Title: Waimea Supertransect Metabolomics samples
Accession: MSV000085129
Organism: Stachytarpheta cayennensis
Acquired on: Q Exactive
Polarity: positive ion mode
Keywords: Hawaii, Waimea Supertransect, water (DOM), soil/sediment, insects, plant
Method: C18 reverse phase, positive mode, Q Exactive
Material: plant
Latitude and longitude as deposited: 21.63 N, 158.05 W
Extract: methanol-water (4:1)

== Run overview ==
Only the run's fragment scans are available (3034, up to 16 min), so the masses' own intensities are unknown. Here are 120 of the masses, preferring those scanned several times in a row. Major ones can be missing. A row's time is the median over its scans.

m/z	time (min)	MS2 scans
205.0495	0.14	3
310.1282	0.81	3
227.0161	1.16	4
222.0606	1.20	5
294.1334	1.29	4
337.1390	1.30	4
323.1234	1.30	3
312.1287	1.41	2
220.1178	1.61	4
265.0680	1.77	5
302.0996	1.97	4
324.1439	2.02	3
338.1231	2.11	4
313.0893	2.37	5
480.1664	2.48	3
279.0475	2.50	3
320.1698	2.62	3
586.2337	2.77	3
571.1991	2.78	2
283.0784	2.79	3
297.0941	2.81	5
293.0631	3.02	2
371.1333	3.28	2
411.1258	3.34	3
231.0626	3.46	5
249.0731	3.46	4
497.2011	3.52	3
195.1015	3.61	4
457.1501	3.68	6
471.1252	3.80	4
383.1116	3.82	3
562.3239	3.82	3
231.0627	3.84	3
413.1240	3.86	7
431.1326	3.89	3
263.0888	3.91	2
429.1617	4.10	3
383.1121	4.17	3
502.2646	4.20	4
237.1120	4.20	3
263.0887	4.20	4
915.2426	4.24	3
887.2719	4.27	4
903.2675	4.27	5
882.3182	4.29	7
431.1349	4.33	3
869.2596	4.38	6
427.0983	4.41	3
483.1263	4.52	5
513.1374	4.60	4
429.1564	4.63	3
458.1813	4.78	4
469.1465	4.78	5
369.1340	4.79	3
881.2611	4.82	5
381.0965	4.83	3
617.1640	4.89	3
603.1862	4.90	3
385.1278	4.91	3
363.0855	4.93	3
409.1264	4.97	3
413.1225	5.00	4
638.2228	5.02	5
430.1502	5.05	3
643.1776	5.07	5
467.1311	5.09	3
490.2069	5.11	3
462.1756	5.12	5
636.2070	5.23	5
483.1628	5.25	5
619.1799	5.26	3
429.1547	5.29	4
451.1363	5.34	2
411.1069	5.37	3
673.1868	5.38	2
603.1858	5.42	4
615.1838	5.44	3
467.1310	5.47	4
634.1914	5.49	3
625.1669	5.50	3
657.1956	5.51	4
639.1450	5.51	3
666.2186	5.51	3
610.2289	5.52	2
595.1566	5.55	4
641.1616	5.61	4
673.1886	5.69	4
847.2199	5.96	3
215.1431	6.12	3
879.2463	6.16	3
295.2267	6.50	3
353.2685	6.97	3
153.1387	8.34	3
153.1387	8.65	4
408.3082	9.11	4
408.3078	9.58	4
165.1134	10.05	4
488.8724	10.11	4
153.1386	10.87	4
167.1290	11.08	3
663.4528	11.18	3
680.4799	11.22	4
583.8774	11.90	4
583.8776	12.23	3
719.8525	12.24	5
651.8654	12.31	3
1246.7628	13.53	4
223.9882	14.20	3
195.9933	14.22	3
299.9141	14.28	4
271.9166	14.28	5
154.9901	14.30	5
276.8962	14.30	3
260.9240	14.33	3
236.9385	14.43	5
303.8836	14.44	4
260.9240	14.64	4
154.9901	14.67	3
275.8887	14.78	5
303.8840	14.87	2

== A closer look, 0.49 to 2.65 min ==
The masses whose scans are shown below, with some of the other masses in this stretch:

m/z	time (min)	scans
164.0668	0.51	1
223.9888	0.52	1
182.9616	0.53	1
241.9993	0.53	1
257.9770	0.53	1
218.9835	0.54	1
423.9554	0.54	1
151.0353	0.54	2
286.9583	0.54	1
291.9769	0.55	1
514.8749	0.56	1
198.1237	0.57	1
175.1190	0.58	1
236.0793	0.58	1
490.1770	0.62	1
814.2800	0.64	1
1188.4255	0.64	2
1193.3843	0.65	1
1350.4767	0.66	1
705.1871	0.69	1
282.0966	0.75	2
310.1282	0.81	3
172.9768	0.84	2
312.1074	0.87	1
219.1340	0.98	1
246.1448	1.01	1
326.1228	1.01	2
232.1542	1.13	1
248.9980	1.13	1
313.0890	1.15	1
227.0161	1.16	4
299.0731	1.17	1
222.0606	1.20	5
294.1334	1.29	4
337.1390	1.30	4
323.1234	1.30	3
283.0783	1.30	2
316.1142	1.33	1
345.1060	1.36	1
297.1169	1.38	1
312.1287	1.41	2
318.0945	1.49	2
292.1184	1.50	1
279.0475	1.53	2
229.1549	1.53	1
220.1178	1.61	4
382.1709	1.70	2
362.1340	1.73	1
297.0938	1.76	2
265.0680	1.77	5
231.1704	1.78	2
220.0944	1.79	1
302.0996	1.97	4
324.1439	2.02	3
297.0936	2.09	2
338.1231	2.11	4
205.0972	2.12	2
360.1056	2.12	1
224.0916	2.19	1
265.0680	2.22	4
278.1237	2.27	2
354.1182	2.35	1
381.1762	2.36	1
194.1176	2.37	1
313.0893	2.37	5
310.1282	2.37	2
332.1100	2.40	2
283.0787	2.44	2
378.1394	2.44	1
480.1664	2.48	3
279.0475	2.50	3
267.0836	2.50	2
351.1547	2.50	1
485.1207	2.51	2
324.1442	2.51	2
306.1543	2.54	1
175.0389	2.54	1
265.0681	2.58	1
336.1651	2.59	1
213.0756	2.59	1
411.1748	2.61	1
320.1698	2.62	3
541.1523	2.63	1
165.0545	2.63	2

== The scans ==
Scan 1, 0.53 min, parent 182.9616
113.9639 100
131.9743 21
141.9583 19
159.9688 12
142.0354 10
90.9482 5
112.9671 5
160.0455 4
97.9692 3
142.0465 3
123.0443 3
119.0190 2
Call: Likely inorganic or metal-containing ion.

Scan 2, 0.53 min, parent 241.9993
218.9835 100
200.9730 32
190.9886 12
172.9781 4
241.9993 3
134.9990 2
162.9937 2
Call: Likely inorganic or metal-containing ion.

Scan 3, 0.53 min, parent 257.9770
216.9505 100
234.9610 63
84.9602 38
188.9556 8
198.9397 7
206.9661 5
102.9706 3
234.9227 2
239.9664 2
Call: Likely inorganic or metal-containing ion.

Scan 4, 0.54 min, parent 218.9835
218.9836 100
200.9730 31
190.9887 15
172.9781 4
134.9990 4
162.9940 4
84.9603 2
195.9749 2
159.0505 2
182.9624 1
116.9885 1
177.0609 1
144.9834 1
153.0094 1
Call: Likely inorganic or metal-containing ion. A better scan would help confirm this.

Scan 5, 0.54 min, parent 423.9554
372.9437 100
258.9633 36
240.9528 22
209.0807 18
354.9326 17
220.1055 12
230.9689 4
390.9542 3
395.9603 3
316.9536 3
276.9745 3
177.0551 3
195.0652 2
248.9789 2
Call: Likely inorganic or metal-containing ion.

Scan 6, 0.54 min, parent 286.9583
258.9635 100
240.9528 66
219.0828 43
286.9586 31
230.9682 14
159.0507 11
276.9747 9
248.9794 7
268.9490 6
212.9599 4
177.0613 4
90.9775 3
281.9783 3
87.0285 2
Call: Likely inorganic or metal-containing ion.

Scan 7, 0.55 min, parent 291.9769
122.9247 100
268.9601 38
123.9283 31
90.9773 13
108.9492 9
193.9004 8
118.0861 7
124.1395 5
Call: Likely inorganic or metal-containing ion.

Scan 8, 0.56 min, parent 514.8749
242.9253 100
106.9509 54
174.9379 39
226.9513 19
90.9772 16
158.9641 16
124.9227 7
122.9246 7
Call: Likely inorganic or metal-containing ion.

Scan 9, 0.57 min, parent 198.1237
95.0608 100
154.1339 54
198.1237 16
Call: Ion formula C9H16N3O2+; adduct and structure open.
Annotated peaks:
- 95.0608 C5H7N2+ (C4H9NO2 lost)
- 154.1339 C8H16N3+ (CO2 lost)
- 198.1237 C9H16N3O2+ (precursor)
Structure candidates for C9H15N3O2 [M+H]+, most likely first:
- Hercynine, C[N+](C)(C)C(Cc1cnc[nH]1)C(=O)[O-], p=0.36
- CC(CC(=O)O)NCCc1c[nH]cn1, p=0.03
- not listed, p=0.61

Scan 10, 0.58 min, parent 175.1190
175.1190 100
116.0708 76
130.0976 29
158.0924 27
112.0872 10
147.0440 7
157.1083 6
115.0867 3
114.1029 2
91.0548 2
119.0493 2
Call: Likely Arginine, NC(N)=NCCCC(N)C(=O)O (C6H14N4O2, [M+H]+). Likely class: Carboxylic acids and derivatives.
Annotated peaks:
- 112.0872 C5H10N3+ (CH5NO2 lost)
- 115.0867 C5H11N2O+ (CH4N2O lost)
- 116.0708 C5H10NO2+ (piece *CCCC(N)C(=O)O)
- 130.0976 C5H12N3O+ (CH3NO lost)
- 157.1083 C6H13N4O+ (H2O lost)
- 158.0924 C6H12N3O2+ (NH3 lost)
- 175.1190 C6H15N4O2+ (precursor)
Structure candidates for C6H14N4O2 [M+H]+, most likely first:
- Arginine, NC(N)=NCCCC(N)C(=O)O, p=0.88
- not listed, p=0.12

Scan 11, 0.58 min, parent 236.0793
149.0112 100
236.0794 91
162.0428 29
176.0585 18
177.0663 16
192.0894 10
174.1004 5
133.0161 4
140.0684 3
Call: Ion formula C9H15KN3O2+; adduct and structure open. This ion alone may not settle the call.
Annotated peaks:
- 133.0161 C5H6KN2+ (C4H9NO2 lost)
- 149.0112 C5H6KN2O+ (C4H9NO lost)
- 162.0428 C6H9KN3+ (C3H6O2 lost)
- 176.0585 C7H11KN3+ (C2H4O2 lost)
- 192.0894 C8H15KN3+ (CO2 lost)
- 236.0794 C9H15KN3O2+ (precursor)

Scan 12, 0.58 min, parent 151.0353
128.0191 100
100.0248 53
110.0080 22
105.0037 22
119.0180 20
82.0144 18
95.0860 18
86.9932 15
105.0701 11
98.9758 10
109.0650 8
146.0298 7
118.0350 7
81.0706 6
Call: Likely magnesium adduct ion: MgC5H7N2O2+. A better scan would help confirm this.

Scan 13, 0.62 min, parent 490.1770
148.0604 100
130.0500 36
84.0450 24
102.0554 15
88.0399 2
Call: Likely magnesium adduct ion: MgC17H30N4O11+.

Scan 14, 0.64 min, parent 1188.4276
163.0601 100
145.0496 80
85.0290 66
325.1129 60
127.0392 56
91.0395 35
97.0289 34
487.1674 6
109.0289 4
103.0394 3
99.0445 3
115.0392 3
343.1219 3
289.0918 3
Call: Low-mass fragments fit 127.0392 C6H7O3+, 97.0289 C5H5O2+, 91.0395 C3H7O3+, 85.0290 C4H5O2+.

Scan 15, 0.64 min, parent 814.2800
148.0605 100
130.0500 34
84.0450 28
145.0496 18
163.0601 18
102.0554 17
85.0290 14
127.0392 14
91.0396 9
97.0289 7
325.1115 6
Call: Low-mass fragments fit 130.0500 C5H8NO3+, 127.0392 C6H7O3+, 102.0554 C4H8NO2+, 97.0289 C5H5O2+, 91.0396 C3H7O3+, 85.0290 C4H5O2+, 84.0450 C4H6NO+. Possible markers: 84.0450 (glutamate or glutamine fragment).

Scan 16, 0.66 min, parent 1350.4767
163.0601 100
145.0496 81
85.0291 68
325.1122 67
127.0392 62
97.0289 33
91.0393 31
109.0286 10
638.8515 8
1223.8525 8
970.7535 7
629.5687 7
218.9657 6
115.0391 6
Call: Low-mass fragments fit 127.0392 C6H7O3+, 115.0391 C5H7O3+, 109.0286 C6H5O2+, 97.0289 C5H5O2+, 91.0393 C3H7O3+, 85.0291 C4H5O2+.

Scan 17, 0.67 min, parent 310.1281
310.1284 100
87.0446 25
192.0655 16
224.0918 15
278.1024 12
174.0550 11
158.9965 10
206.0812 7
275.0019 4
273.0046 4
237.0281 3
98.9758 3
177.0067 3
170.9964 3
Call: Likely calcium adduct ion: CaC9H24N3O6+.

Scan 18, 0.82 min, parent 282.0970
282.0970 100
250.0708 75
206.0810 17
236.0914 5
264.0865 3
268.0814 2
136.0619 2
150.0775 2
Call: Ion formula probably C13H16NO6+.
Annotated peaks:
- 206.0810 C11H12NO3+ (C2H4O3 lost)
- 236.0914 C12H14NO4+ (CH2O2 lost)
- 250.0708 C12H12NO5+ (CH4O lost)
- 282.0970 C13H16NO6+ (precursor)

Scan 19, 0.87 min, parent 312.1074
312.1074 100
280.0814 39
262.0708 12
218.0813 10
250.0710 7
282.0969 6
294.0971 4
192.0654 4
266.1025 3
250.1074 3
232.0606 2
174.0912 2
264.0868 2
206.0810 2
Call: Ion formula probably C14H18NO7+.
Annotated peaks:
- 174.0912 C11H12NO+ (C3H6O6 lost)
- 192.0654 C10H10NO3+ (C4H8O4 lost)
- 206.0810 C11H12NO3+ (C3H6O4 lost)
- 218.0813 C12H12NO3+ (C2H6O4 lost)
- 232.0606 C12H10NO4+
- 250.0710 C12H12NO5+ (C2H6O2 lost)
- 250.1074 C13H16NO4+ (CH2O3 lost)
- 262.0708 C13H12NO5+
- 264.0868 C13H14NO5+ (CH4O2 lost)
- 266.1025 C13H16NO5+ (CH2O2 lost)
- 280.0814 C13H14NO6+ (CH4O lost)
- 282.0969 C13H16NO6+ (CH2O lost)
- 294.0971 C14H16NO6+ (H2O lost)
- 312.1074 C14H18NO7+ (precursor)

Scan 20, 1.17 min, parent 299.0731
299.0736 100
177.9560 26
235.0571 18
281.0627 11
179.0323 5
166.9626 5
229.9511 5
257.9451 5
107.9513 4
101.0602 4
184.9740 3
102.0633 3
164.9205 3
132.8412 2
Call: Losses from the precursor: H2O to 281.0627, CH2O2 + H2O to 235.0571. Low-mass fragments fit 101.0602 C5H9O2+.

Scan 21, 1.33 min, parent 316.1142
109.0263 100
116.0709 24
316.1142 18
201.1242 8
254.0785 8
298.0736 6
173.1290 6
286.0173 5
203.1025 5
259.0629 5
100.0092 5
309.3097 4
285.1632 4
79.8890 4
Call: Ion formula C15H19NNaO5+; adduct and structure open. This ion alone may not settle the call.
Annotated peaks:
- 109.0263 C4H6NaO2+
- 116.0709 C5H10NO2+
- 254.0785 C13H13NNaO3+ (C2H6O2 lost)
- 316.1142 C15H19NNaO5+ (precursor)

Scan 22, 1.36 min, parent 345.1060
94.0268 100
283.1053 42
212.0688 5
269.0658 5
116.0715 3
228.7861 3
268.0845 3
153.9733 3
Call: Ion formula C15H18N2NaO6+; adduct and structure open. Likely class: Carboxylic acids and derivatives. This ion alone may not settle the call.
Annotated peaks:
- 94.0268 C3H5NNaO+
- 212.0688 C11H11NNaO2+ (C4H7NO4 lost)
- 283.1053 C14H16N2NaO3+ (CH2O3 lost)

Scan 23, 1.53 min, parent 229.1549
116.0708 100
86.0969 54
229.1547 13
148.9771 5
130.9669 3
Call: Likely formula C11H20N2O3 ([M+H]+, ion C11H21N2O3+). Likely class: Carboxylic acids and derivatives.
Annotated peaks:
- 86.0969 C5H12N+ (C6H9NO3 lost)
- 116.0708 C5H10NO2+ (C6H11NO lost)
- 229.1547 C11H21N2O3+ (precursor)
Structure candidates for C11H20N2O3 [M+H]+, most likely first:
- H-Ile-Pro-OH, CCC(C)C(N)C(=O)N1CCCC1C(=O)O, p=0.18
- Leucylproline, CC(C)CC(N)C(=O)N1CCCC1C(=O)O, p=0.14
- not listed, p=0.68

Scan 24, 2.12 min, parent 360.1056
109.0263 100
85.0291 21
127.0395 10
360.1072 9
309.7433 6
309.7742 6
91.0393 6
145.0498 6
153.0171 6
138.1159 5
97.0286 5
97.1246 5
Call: Ion formula C16H19NNaO7+; adduct and structure open. This ion alone may not settle the call.
Annotated peaks:
- 85.0291 C4H5O2+
- 91.0393 C3H7O3+
- 97.0286 C5H5O2+
- 109.0263 C4H6NaO2+
- 127.0395 C6H7O3+
- 145.0498 C6H9O4+
- 153.0171 C5H6NaO4+
- 360.1072 C16H19NNaO7+ (precursor)

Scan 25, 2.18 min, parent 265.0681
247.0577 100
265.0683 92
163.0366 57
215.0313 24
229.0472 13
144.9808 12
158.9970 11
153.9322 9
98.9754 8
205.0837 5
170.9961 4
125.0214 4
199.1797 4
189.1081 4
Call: Likely formula C11H14O6 ([M+Na]+, ion C11H14NaO6+).
Annotated peaks:
- 125.0214 C4H6NaO3+ (C7H8O3 lost)
- 163.0366 C7H8NaO3+ (C4H6O3 lost)
- 247.0577 C11H12NaO5+ (H2O lost)
- 265.0683 C11H14NaO6+ (precursor)
Structure candidates for C11H14O6 [M+Na]+, most likely first:
- COC(=O)C1=COC(O)C2C(C)=CC(O)C12O, p=0.18
- COC(=O)C1=COC(O)C2C(CO)=CCC12O (in silico), p=0.09
- COC(=O)C1=COC(O)C2C1C=CC2(O)CO, p=0.09
- COC(=O)C1=COC(O)=C2C(C)(O)CCC12O, p=0.05
- not listed, p=0.59

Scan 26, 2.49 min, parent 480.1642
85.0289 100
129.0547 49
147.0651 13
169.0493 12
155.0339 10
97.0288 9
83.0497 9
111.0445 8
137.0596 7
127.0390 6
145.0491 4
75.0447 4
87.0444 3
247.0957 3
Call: Ion formula probably C24H27NNaO8+. This ion alone may not settle the call.
Annotated peaks:
- 83.0497 C5H7O+
- 85.0289 C4H5O2+
- 97.0288 C5H5O2+
- 111.0445 C6H7O2+
- 127.0390 C6H7O3+
- 129.0547 C6H9O3+
- 137.0596 C8H9O2+
- 145.0491 C6H9O4+
- 147.0651 C6H11O4+
- 155.0339 C7H7O4+
- 169.0493 C8H9O4+

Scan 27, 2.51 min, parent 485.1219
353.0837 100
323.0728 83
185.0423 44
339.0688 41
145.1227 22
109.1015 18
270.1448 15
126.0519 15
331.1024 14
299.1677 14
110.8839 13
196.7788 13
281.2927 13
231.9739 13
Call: Low-mass fragments fit 145.1227 C8H17O2+, 109.1015 C8H13+.

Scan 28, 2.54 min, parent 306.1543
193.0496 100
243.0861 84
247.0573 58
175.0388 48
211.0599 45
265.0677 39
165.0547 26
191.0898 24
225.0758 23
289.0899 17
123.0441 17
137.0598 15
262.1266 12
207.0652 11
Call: Likely formula C13H20O7 ([M+NH4]+, ion C13H24NO7+).
Annotated peaks:
- 123.0441 C7H7O2+
- 137.0598 C8H9O2+
- 165.0547 C9H9O3+
- 175.0388 C10H7O3+
- 193.0496 C10H9O4+
- 207.0652 C11H11O4+
- 211.0599 C10H11O5+
- 225.0758 C11H13O5+
- 243.0861 C11H15O6+

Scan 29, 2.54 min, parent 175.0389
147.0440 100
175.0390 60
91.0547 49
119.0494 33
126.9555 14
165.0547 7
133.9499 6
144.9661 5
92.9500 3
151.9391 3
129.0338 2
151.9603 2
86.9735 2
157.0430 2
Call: Ion formula C10H7O3+; adduct and structure open. A better scan would help confirm this.
Annotated peaks:
- 91.0547 C7H7+ (C3O3 lost)
- 119.0494 C8H7O+ (C2O2 lost)
- 147.0440 C9H7O2+ (CO lost)
- 175.0390 C10H7O3+ (precursor)

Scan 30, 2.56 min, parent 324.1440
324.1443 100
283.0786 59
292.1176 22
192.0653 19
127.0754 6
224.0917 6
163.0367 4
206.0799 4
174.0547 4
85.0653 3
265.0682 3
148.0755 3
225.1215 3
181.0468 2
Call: Ion formula C16H22NO6+; adduct and structure open. A better scan would help confirm this.

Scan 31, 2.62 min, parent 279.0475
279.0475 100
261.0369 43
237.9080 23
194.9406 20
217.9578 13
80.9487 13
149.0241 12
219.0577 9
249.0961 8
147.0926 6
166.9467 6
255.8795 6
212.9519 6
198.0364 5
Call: Likely inorganic or metal-containing ion.

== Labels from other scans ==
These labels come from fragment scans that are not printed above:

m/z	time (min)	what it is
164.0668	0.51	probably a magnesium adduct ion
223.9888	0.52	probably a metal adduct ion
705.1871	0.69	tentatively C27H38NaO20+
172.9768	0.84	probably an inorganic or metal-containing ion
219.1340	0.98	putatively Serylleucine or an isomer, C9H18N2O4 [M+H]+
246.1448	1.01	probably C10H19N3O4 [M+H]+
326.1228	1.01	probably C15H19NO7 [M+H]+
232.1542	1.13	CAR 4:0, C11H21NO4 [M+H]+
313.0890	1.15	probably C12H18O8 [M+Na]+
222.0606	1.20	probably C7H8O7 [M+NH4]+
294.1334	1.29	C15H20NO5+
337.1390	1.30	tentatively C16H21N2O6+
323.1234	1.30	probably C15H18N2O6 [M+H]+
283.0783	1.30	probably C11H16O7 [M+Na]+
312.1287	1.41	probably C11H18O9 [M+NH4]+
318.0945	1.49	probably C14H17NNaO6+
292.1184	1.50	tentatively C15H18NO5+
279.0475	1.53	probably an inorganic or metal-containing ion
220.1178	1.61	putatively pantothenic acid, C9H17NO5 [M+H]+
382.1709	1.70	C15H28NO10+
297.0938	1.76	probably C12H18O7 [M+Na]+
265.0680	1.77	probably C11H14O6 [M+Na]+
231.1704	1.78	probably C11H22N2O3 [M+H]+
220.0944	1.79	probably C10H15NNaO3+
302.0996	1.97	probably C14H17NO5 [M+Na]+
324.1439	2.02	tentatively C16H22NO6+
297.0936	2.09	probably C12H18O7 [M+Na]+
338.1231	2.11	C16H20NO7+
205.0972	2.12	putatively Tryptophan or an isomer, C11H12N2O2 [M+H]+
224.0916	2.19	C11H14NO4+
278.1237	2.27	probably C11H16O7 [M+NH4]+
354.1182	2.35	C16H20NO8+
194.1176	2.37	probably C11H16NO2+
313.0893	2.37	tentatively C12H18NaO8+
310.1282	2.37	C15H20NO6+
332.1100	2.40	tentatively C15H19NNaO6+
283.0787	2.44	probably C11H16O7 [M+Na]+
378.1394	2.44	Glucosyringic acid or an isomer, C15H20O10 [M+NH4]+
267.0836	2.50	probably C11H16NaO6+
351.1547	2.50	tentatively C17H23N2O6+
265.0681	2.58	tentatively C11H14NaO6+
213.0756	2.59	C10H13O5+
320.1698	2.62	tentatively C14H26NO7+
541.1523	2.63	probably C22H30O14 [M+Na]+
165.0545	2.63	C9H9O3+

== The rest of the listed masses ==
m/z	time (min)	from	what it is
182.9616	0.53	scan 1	probably an inorganic or metal-containing ion
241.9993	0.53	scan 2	probably an inorganic or metal-containing ion
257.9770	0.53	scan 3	probably an inorganic or metal-containing ion
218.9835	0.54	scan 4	probably an inorganic or metal-containing ion
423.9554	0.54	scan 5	probably an inorganic or metal-containing ion
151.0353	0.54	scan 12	probably a magnesium adduct ion
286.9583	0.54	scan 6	probably an inorganic or metal-containing ion
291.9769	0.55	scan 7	probably an inorganic or metal-containing ion
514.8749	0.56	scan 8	probably an inorganic or metal-containing ion
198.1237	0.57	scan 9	C9H16N3O2+
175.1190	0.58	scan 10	likely Arginine, C6H14N4O2 [M+H]+
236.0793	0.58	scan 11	probably C9H15KN3O2+
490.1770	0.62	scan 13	probably a magnesium adduct ion
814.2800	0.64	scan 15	unassigned
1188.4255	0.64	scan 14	unassigned
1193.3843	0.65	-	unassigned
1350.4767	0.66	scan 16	unassigned
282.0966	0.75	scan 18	tentatively C13H16NO6+
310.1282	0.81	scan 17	probably a calcium adduct ion
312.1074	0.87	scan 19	tentatively C14H18NO7+
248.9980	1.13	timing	probably [M+2Na-H]+ of the molecule that gives 222.0606 (C7H8O7)
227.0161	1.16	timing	probably [M+Na]+ of the molecule that gives 222.0606 (C7H8O7)
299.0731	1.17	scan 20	unassigned
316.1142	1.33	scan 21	probably C15H19NNaO5+
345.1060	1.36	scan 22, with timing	probably [M+Na]+ of the molecule that gives 323.1234 (C15H18N2O6)
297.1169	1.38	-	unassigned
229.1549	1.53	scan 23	probably C11H20N2O3 [M+H]+
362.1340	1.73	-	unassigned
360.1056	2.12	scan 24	probably C16H19NNaO7+
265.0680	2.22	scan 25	probably C11H14O6 [M+Na]+
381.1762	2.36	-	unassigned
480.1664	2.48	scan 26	tentatively C24H27NNaO8+
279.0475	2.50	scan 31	probably an inorganic or metal-containing ion
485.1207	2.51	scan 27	unassigned
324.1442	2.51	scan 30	probably C16H22NO6+
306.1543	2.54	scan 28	probably C13H20O7 [M+NH4]+
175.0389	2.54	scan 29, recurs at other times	probably C10H7O3+ (perhaps background, or a peak's tail)
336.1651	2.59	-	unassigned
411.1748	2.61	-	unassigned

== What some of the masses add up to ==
- At 1.20 min, 3 masses probably come from one molecule, C7H8O7: 222.0606 [M+NH4]+, 227.0161 [M+Na]+ and 248.9980 [M+2Na-H]+.
- At 1.30 min, 2 masses probably come from one molecule, C15H18N2O6: 323.1234 [M+H]+ and 345.1060 [M+Na]+.